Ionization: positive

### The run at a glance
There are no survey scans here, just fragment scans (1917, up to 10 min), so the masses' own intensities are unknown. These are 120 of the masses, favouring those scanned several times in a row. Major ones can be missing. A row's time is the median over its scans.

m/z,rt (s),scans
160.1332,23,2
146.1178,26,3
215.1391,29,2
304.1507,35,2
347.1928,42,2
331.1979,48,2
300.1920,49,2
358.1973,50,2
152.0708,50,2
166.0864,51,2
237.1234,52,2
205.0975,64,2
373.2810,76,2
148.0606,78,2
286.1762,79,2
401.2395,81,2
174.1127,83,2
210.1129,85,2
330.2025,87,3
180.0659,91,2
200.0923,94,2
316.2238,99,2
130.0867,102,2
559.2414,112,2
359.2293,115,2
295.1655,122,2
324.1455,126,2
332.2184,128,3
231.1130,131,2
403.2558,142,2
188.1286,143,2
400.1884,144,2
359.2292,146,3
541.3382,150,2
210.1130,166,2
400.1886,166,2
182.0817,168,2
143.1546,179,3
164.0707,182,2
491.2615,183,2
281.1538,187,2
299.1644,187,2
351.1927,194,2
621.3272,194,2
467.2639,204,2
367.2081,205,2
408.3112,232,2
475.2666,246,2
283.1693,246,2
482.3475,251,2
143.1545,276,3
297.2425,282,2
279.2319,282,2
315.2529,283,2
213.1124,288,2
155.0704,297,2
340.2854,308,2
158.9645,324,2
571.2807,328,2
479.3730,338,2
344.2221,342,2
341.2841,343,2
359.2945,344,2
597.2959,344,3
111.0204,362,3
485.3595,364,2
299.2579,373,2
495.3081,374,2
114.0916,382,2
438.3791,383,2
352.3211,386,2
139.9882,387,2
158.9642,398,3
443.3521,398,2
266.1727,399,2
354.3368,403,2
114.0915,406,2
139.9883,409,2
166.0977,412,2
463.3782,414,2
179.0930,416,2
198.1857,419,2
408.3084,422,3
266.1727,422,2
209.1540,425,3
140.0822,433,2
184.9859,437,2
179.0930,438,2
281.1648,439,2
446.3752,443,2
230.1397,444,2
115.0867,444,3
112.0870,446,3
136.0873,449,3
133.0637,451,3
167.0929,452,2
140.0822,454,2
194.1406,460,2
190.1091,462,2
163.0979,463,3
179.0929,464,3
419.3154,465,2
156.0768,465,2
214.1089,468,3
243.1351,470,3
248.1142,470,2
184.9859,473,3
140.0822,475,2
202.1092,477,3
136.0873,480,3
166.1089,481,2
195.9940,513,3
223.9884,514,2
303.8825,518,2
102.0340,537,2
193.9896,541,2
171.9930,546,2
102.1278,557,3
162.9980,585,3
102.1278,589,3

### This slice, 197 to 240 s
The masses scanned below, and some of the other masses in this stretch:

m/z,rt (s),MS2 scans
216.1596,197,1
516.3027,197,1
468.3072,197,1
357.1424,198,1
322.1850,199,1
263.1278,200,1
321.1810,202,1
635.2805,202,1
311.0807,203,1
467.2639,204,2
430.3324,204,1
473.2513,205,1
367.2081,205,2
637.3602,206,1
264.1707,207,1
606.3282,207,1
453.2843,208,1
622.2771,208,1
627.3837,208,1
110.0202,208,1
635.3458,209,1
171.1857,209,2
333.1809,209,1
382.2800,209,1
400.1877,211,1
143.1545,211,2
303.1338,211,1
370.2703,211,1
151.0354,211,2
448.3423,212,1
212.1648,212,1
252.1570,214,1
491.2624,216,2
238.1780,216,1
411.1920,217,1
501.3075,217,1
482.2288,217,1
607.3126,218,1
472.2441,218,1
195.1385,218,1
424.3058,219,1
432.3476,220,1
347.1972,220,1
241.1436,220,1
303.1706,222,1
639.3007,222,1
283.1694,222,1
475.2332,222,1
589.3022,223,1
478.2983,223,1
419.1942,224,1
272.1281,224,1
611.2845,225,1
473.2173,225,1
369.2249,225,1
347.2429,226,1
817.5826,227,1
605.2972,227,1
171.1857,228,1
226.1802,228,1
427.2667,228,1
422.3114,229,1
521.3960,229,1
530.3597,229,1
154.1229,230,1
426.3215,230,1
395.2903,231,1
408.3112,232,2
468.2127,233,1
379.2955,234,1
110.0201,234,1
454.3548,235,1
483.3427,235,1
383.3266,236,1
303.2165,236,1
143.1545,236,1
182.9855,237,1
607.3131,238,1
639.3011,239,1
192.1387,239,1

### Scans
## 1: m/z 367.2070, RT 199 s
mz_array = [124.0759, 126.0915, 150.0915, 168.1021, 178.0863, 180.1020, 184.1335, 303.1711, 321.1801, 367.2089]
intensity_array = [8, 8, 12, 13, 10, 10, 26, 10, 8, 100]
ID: Fragments with one fitting formula: 150.0915 C9H12NO+, 126.0915 C7H12NO+, 124.0759 C7H10NO+. Formula candidates: C15H31N2O8+ 0.22.

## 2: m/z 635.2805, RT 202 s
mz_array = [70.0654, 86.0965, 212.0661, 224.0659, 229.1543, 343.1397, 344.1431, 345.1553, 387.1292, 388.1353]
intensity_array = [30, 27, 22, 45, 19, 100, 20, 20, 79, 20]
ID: Fragments with one fitting formula: 86.0965 C5H12N+, 70.0654 C4H8N+.

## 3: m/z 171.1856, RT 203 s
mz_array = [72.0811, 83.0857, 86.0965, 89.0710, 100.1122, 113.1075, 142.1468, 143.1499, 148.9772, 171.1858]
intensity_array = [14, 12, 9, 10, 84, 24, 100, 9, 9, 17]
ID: Ion C10H23N2+, likely [M+H]+ of C10H22N2; structure open. (p = 0.87).
Possible structures for C10H22N2 [M+H]+ (probability): 15% N,N,N',N'-tetraethylethene-1,2-diamine, CCN(C=CN(CC)CC)CC; 85% other
Fragment ions: 72.0811: C4H10N+; 83.0857: C6H11+; 86.0965: C5H12N+; 100.1122: C6H14N+; 113.1075: C6H13N2+; 171.1858: C10H23N2+ precursor

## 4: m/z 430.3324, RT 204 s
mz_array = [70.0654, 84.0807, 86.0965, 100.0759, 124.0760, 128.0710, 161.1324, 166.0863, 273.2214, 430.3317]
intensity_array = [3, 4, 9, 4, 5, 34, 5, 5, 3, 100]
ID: Ion formula C27H44NO3+; adduct and structure open. This scan alone may not settle the call. (p = 0.95).
Fragment ions: 70.0654: C4H8N+; 84.0807: C5H10N+; 86.0965: C5H12N+; 100.0759: C5H10NO+; 124.0760: C7H10NO+; 128.0710: C6H10NO2+; 161.1324: C12H17+; 166.0863: C9H12NO2+; 273.2214: C19H29O+; 430.3317: C27H44NO3+ precursor

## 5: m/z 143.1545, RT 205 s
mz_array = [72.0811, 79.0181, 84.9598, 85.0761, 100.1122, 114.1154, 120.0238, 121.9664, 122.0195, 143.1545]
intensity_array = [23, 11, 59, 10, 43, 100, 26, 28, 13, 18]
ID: Ion C8H19N2+, likely [M+H]+ of C8H18N2; structure open. (p = 0.73).
Fragment ions: 72.0811: C4H10N+; 85.0761: C4H9N2+; 100.1122: C6H14N+; 143.1545: C8H19N2+ precursor

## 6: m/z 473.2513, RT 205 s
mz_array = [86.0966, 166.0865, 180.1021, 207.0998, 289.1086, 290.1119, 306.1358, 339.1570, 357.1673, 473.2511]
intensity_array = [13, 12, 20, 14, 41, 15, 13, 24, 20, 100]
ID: Fragments with one fitting formula: 166.0865 C9H12NO2+, 86.0966 C5H12N+.

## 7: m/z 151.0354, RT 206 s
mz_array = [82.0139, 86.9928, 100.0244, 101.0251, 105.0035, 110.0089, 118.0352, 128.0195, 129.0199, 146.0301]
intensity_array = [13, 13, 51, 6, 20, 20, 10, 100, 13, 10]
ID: Likely magnesium adduct ion: MgC5H7N2O2+. (p = 0.79)

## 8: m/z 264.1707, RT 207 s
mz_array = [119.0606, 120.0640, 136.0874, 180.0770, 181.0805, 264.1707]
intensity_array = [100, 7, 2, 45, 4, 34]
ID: Tentative composition C14H22N3O2+. (p = 0.65).
Possible structures for C14H21N3O2 [M+H]+ (probability): 40% hexyl N-[amino-(4-aminophenyl)methylidene]carbamate, CCCCCCOC(=O)N=C(N)c1ccc(N)cc1; 60% other
Fragment ions: 119.0606: C7H7N2+; 180.0770: C8H10N3O2+; 264.1707: C14H22N3O2+ precursor

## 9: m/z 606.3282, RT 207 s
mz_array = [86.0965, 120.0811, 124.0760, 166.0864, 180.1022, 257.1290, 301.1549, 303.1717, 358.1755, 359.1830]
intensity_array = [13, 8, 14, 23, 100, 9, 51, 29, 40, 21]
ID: Tentative composition C33H44N5O6+. (p = 0.75).
Possible structures for C33H43N5O6 [M+H]+ (probability): 10% C=CC1=C(C)C(Cc2[nH]c(CC34NN3C(C=C3NC(=O)C(C)C3CC)C(C)=C4CCC(=O)O)c(CCC(=O)O)c2C)NC1=O; 5% C=CC1=C(C)C(Cc2[nH]c(CC34NC(C=C5NC(=O)C(C)C5CC)=C(C)C3(CCC(=O)O)N4)c(CCC(=O)O)c2C)NC1=O; 85% other
Fragment ions: 86.0965: C5H12N+; 120.0811: C8H10N+; 124.0760: C7H10NO+; 166.0864: C9H12NO2+; 180.1022: C10H14NO2+; 257.1290: C15H17N2O2+; 301.1549: C17H21N2O3+; 303.1717: C17H23N2O3+

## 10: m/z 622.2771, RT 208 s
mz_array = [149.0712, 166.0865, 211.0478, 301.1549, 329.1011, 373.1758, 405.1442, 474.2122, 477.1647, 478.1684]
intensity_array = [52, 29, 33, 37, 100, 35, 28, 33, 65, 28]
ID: Fragments with one fitting formula: 166.0865 C9H12NO2+.

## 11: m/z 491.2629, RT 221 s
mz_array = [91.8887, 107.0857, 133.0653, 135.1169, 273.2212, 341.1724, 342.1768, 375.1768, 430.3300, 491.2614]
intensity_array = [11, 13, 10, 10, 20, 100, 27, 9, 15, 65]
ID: Fragments with one fitting formula: 135.1169 C10H15+, 107.0857 C8H11+.

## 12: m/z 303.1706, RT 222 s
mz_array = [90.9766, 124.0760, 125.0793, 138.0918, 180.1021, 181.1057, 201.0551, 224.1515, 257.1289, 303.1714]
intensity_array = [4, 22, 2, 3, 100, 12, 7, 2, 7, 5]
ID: Tentative composition C17H23N2O3+. (p = 0.53).
Fragment ions: 124.0760: C7H10NO+; 180.1021: C10H14NO2+; 201.0551: C12H9O3+; 257.1289: C15H17N2O2+; 303.1714: C17H23N2O3+ precursor

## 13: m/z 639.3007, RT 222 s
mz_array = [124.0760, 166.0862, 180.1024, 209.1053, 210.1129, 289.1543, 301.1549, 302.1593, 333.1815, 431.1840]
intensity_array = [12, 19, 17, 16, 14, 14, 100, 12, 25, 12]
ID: Fragments with one fitting formula: 124.0760 C7H10NO+.

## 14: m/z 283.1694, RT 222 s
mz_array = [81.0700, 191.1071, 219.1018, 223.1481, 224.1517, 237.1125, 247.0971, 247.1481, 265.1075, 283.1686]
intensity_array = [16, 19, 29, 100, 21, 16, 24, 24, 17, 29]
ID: Ion formula C19H23O2+; adduct and structure open. (p = 0.93).
Fragment ions: 81.0700: C6H9+; 191.1071: C12H15O2+; 223.1481: C17H19+; 247.1481: C19H19+; 283.1686: C19H23O2+ precursor

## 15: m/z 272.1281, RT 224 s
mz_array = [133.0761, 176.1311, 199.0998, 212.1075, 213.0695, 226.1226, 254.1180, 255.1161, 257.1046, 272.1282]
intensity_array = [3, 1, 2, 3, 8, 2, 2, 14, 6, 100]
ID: Ion C16H18NO3+, likely [M+H]+ of C16H17NO3; structure open.

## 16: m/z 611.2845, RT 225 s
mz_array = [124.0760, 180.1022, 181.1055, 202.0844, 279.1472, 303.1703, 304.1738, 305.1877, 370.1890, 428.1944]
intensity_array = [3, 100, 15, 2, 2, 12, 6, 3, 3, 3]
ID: Ion C33H40N4NaO6+, likely [M+Na]+ of C33H40N4O6; structure open. (p = 0.79).
Possible structures for C33H40N4O6 [M+Na]+ (probability): 23% C=CC1=C(C)C(Cc2[nH]c(Cc3[nH]c(CC4NC(=O)C(C)=C4C=C)c(C)c3CCC(=O)O)c(CCC(=O)O)c2C)NC1=O; 77% other
Fragment ions: 180.1022: C10H14NO2+; 303.1703: C17H23N2O3+

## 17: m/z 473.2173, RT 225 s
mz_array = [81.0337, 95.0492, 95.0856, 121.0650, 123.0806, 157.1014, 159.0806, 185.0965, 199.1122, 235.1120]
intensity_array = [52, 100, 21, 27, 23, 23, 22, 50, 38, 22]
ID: Ion C26H33O8+, likely [M+H]+ of C26H32O8; structure open. (p = 0.88).
Possible structures for C26H32O8 [M+H]+ (probability): 26% deoxylimonoic acid, CC1=C2CC(=O)OC(c3ccoc3)C2(C)CCC1C12COC(=O)CC1OC(C)(C)C2CC(=O)O; 6% C=C1C2CCC3(C)C(c4ccoc4)OC(=O)CC13OC1CC(=O)OC(C)(C)C(C(=O)OC)C12C; 4% CC1(C)OC2CC(=O)OCC23C1CC(=O)C1(C)C3CCC2(C)C(c3ccoc3)OC(=O)CC21O; 4% C=C1C2CCC3(C)C(c4ccoc4)OC(=O)CC13OC1CC(=O)C(C)(C)C(C(O)C(=O)O)C12C; 60% other
Fragment ions: 81.0337: C5H5O+; 95.0492: C6H7O+; 95.0856: C7H11+; 121.0650: C8H9O+; 123.0806: C8H11O+; 157.1014: C12H13+; 159.0806: C11H11O+; 185.0965: C13H13O+; 199.1122: C14H15O+; 235.1120: C17H15O+

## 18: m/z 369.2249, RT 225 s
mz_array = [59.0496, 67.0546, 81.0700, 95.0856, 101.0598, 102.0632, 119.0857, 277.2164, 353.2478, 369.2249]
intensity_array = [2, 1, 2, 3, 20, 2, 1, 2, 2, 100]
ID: Ion C18H34NaO6+, likely [M+Na]+ of C18H34O6; structure open. This ion alone may not settle the call. (p = 0.92).
Fragment ions: 59.0496: C3H7O+; 67.0546: C5H7+; 81.0700: C6H9+; 95.0856: C7H11+; 101.0598: C5H9O2+; 119.0857: C9H11+; 277.2164: C18H29O2+; 369.2249: C18H34NaO6+ precursor

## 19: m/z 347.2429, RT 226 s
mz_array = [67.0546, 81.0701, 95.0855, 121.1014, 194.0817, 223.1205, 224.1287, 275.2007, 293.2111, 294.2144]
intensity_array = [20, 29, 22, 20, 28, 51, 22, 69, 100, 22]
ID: Elutes with scan 18, and the two masses fit one molecule, C18H34O6, as [M+Na]+ there and [M+H]+ here. The ion is then C18H35O6+.
Possible structures for C18H34O6 [M+H]+ (probability): 23% Phloionic acid, O=C(O)CCCCCCCC(O)C(O)CCCCCCCC(=O)O; 3% 13-(2,3-dihydroxycyclopentyl)-6,7-dihydroxytridecanoic acid, O=C(O)CCCCC(O)C(O)CCCCCCC1CCC(O)C1O; 74% other
Fragment ions: 67.0546: C5H7+; 81.0701: C6H9+; 95.0855: C7H11+; 121.1014: C9H13+; 275.2007: C18H27O2+; 293.2111: C18H29O3+

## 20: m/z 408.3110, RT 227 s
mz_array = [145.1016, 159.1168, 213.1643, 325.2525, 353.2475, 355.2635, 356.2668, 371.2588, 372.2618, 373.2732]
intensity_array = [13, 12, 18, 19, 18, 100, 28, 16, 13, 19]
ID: Ion C24H42NO4+, likely [M+NH4]+ of C24H38O4; structure open. (p = 0.87). Class: Steroids and steroid derivatives.
Fragment ions: 145.1016: C11H13+; 159.1168: C12H15+; 213.1643: C16H21+; 325.2525: C23H33O+; 355.2635: C24H35O2+; 373.2732: C24H37O3+

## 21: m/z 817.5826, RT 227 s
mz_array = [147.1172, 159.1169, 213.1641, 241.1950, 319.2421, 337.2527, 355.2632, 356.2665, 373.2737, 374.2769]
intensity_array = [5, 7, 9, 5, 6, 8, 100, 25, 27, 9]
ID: Ion formula C48H81O10+; adduct and structure open. (p = 1.00). Class: Steroids and steroid derivatives.
Fragment ions: 147.1172: C11H15+; 159.1169: C12H15+; 213.1641: C16H21+; 241.1950: C18H25+; 319.2421: C24H31+; 337.2527: C24H33O+; 355.2632: C24H35O2+; 373.2737: C24H37O3+

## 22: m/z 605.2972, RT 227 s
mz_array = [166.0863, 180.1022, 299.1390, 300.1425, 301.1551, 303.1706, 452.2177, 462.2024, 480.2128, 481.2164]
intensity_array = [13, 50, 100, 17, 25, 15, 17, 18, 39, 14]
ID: Ion C33H41N4O7+, likely [M+H]+ of C33H40N4O7; structure open. (p = 0.95).
Fragment ions: 166.0863: C9H12NO2+; 180.1022: C10H14NO2+; 299.1390: C17H19N2O3+; 301.1551: C17H21N2O3+; 303.1706: C17H23N2O3+; 452.2177: C25H30N3O5+; 462.2024: C26H28N3O5+; 480.2128: C26H30N3O6+

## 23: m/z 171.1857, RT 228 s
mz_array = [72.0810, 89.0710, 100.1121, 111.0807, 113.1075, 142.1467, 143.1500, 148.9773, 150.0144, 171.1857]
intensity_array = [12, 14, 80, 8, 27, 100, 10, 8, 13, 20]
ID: Ion C10H23N2+, likely [M+H]+ of C10H22N2; structure open. (p = 0.82).
Fragment ions: 72.0810: C4H10N+; 100.1121: C6H14N+; 113.1075: C6H13N2+; 171.1857: C10H23N2+ precursor

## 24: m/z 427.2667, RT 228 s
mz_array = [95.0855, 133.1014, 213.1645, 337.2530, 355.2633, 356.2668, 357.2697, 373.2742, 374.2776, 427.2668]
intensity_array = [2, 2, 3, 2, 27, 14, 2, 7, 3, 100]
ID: Ion formula C21H40NaO7+; adduct and structure open. This ion alone may not settle the call.

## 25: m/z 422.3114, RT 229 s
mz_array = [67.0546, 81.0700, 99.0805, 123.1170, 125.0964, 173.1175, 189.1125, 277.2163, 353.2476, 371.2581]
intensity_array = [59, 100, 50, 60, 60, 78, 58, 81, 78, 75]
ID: Probably MG 18:1;O3, C21H40O7, as [M+NH4]+. (p = 0.83).
Fragment ions: 67.0546: C5H7+; 81.0700: C6H9+; 99.0805: C6H11O+; 123.1170: C9H15+; 125.0964: C8H13O+; 173.1175: C9H17O3+; 189.1125: C9H17O4+; 277.2163: C18H29O2+

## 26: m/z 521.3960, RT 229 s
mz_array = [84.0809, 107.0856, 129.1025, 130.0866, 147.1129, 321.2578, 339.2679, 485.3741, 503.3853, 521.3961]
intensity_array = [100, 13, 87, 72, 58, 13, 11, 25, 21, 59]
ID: Ion C30H53N2O5+, likely [M+H]+ of C30H52N2O5; structure open. (p = 0.96).
Fragment ions: 84.0809: C5H10N+; 107.0856: C8H11+; 129.1025: C6H13N2O+; 130.0866: C6H12NO2+; 147.1129: C6H15N2O2+; 485.3741: C30H49N2O3+; 503.3853: C30H51N2O4+; 521.3961: C30H53N2O5+ precursor

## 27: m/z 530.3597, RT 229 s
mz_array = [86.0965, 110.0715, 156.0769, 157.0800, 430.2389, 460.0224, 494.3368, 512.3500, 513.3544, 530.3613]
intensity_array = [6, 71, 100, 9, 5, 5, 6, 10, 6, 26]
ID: Likely His-CDCA, CC(CCC(=O)NC(Cc1cnc[nH]1)C(=O)O)C1CCC2C3C(O)CC4CC(O)CCC4(C)C3CCC12C or a close isomer (C30H47N3O5, [M+H]+). (p = 0.80).
Fragment ions: 86.0965: C5H12N+; 110.0715: C5H8N3+; 156.0769: C6H10N3O2+; 512.3500: C30H46N3O4+; 530.3613: C30H48N3O5+ precursor

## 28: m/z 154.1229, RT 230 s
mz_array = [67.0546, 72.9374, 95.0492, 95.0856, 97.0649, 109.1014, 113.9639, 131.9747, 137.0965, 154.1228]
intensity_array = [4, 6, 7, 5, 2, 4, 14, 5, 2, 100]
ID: Tentative composition C9H16NO+.

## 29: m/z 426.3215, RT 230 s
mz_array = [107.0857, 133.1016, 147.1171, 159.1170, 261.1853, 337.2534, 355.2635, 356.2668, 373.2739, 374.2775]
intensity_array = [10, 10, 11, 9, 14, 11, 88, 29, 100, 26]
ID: Formula C24H40O5, ion [M+NH4]+. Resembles cholic acid (CC(CCC(=O)O)C1CCC2C3C(O)CC4CC(O)CCC4(C)C3CC(O)C12C) but not peak for peak; possibly an isomer.
Fragment ions: 107.0857: C8H11+; 133.1016: C10H13+; 147.1171: C11H15+; 159.1170: C12H15+; 337.2534: C24H33O+; 355.2635: C24H35O2+; 373.2739: C24H37O3+

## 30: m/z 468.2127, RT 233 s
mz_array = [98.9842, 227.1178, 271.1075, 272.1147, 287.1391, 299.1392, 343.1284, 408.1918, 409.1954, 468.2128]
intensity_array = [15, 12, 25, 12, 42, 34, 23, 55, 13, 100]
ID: Ion C25H30N3O6+, likely [M+H]+ of C25H29N3O6; structure open. (p = 0.94).
Fragment ions: 227.1178: C14H15N2O+; 271.1075: C15H15N2O3+; 287.1391: C16H19N2O3+; 299.1392: C17H19N2O3+; 343.1284: C18H19N2O5+; 408.1918: C23H26N3O4+; 468.2128: C25H30N3O6+ precursor

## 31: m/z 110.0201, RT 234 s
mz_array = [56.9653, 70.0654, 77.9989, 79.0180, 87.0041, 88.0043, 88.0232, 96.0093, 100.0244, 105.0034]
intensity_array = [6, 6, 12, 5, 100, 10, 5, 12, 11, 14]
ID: Reads as inorganic or metal-containing ion. This scan alone may not settle the call. (p = 0.89)

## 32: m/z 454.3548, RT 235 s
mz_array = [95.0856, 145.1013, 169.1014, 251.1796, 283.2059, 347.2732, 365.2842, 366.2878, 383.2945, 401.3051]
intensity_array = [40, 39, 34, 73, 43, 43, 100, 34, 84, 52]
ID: Ion C26H48NO5+, likely [M+NH4]+ of C26H44O5; structure open. (p = 0.88).
Fragment ions: 95.0856: C7H11+; 145.1013: C11H13+; 169.1014: C13H13+; 365.2842: C26H37O+; 383.2945: C26H39O2+; 401.3051: C26H41O3+

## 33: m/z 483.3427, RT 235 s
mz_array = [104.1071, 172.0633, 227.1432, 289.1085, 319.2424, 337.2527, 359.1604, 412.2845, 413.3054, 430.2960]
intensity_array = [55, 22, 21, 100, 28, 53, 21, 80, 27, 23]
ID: Ion formula C26H47N2O6+; adduct and structure open. (p = 0.94).
Fragment ions: 104.1071: C5H14NO+; 172.0633: C10H8N2O+•; 227.1432: C16H19O+; 319.2424: C24H31+; 337.2527: C24H33O+; 412.2845: C26H38NO3+; 430.2960: C26H40NO4+

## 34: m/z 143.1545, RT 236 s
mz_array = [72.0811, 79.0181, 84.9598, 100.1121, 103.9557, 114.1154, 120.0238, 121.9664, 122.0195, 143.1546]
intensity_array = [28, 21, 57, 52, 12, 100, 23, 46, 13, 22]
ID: Ion C8H19N2+, likely [M+H]+ of C8H18N2; structure open.

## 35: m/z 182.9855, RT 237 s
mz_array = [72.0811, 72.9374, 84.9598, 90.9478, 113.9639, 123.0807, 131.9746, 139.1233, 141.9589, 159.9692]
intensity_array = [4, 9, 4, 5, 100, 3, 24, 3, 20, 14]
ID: Reads as inorganic or metal-containing ion. (p = 0.80)

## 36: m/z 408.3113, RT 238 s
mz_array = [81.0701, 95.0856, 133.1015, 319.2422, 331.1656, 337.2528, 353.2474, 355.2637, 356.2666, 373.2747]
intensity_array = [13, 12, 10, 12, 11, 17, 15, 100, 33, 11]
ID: [M+NH4]+ of C24H38O4; a weak lead is 7alpha-hydroxy-3-oxo-5beta-cholan-24-oate, CC(CCC(=O)O)C1CCC2C3C(O)CC4CC(=O)CCC4(C)C3CCC12C or something close to it. (p = 0.64).
Fragment ions: 81.0701: C6H9+; 95.0856: C7H11+; 133.1015: C10H13+; 319.2422: C24H31+; 337.2528: C24H33O+; 355.2637: C24H35O2+; 373.2747: C24H37O3+

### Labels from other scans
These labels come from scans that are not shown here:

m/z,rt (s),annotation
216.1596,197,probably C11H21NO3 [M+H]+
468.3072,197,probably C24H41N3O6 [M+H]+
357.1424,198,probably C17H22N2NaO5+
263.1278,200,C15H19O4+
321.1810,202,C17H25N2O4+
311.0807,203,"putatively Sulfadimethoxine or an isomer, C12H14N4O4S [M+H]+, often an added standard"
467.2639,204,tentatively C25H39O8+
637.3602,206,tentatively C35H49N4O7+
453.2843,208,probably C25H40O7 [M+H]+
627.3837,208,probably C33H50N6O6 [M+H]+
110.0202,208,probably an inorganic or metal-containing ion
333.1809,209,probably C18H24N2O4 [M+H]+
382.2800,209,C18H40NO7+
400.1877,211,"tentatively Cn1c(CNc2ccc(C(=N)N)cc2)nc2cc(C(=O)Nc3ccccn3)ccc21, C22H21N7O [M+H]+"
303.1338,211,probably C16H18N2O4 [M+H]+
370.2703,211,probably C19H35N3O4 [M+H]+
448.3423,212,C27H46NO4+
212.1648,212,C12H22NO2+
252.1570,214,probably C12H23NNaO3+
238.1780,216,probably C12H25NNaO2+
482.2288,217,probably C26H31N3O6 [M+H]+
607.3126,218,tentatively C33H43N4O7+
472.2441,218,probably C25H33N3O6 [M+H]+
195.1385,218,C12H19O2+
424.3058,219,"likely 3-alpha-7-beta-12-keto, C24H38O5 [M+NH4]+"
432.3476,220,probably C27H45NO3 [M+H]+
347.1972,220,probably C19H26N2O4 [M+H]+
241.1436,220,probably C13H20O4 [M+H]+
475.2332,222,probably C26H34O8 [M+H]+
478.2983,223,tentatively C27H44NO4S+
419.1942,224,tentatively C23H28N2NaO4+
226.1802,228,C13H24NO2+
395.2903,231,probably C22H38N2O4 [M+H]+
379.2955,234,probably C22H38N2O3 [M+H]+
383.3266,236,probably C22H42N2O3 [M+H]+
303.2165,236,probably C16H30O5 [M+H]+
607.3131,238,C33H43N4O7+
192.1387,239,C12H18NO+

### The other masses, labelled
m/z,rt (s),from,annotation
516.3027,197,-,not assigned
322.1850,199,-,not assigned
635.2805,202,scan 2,not assigned
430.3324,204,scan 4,probably C27H44NO3+
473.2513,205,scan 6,not assigned
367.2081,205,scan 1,not assigned
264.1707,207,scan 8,tentatively C14H22N3O2+
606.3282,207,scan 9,tentatively C33H44N5O6+
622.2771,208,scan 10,not assigned
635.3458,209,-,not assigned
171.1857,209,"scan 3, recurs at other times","probably C10H22N2 [M+H]+ (perhaps background, or a peak's tail)"
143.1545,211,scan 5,probably C8H18N2 [M+H]+
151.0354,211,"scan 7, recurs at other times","probably a magnesium adduct ion (perhaps background, or a peak's tail)"
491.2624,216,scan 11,not assigned
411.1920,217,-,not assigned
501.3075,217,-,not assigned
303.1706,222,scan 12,tentatively C17H23N2O3+
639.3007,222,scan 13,not assigned
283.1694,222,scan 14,C19H23O2+
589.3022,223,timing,probably [M+H]+ of the molecule that gives 611.2845 (C33H40N4O6)
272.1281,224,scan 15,probably C16H17NO3 [M+H]+
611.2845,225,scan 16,probably C33H40N4O6 [M+Na]+
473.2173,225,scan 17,probably C26H32O8 [M+H]+
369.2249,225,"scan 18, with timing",probably [M+Na]+ of the molecule that gives 347.2429 (C18H34O6)
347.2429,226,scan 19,probably C18H34O6 [M+H]+
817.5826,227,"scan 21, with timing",probably [2M+H]+ of the molecule that gives 426.3215 (tentatively cholic acid or an isomer)
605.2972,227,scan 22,probably C33H40N4O7 [M+H]+
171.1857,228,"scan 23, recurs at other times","probably C10H22N2 [M+H]+ (perhaps background, or a peak's tail)"
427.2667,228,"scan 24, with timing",probably [M+Na]+ of the molecule that gives 422.3114 (likely MG 18:1;O3)
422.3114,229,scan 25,"likely MG 18:1;O3, C21H40O7 [M+NH4]+"
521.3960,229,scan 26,probably C30H52N2O5 [M+H]+
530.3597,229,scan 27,"likely His-CDCA or an isomer, C30H47N3O5 [M+H]+"
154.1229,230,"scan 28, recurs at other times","tentatively C9H16NO+ (perhaps background, or a peak's tail)"
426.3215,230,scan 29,"tentatively cholic acid or an isomer, C24H40O5 [M+NH4]+"
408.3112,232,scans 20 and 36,"tentatively 7alpha-hydroxy-3-oxo-5beta-cholan-24-oate or an isomer, C24H38O4 [M+NH4]+"
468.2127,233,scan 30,probably C25H29N3O6 [M+H]+
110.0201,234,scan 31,probably an inorganic or metal-containing ion
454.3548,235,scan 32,probably C26H44O5 [M+NH4]+
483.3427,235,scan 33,C26H47N2O6+
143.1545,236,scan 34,probably C8H18N2 [M+H]+
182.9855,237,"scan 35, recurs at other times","probably an inorganic or metal-containing ion (perhaps background, or a peak's tail)"
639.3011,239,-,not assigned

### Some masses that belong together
- At 225 s, 2 masses probably come from one molecule, C33H40N4O6: 611.2845 [M+Na]+ and 589.3022 [M+H]+.
- At 226 s, 2 masses probably come from one molecule, C18H34O6: 347.2429 [M+H]+ and 369.2249 [M+Na]+.
- At 229 s, 2 masses probably come from one molecule, likely MG 18:1;O3 (C21H40O7): 422.3114 [M+NH4]+ and 427.2667 [M+Na]+.
- At 230 s, 2 masses probably come from one molecule, tentatively cholic acid or an isomer (C24H40O5): 426.3215 [M+NH4]+ and 817.5826 [2M+H]+.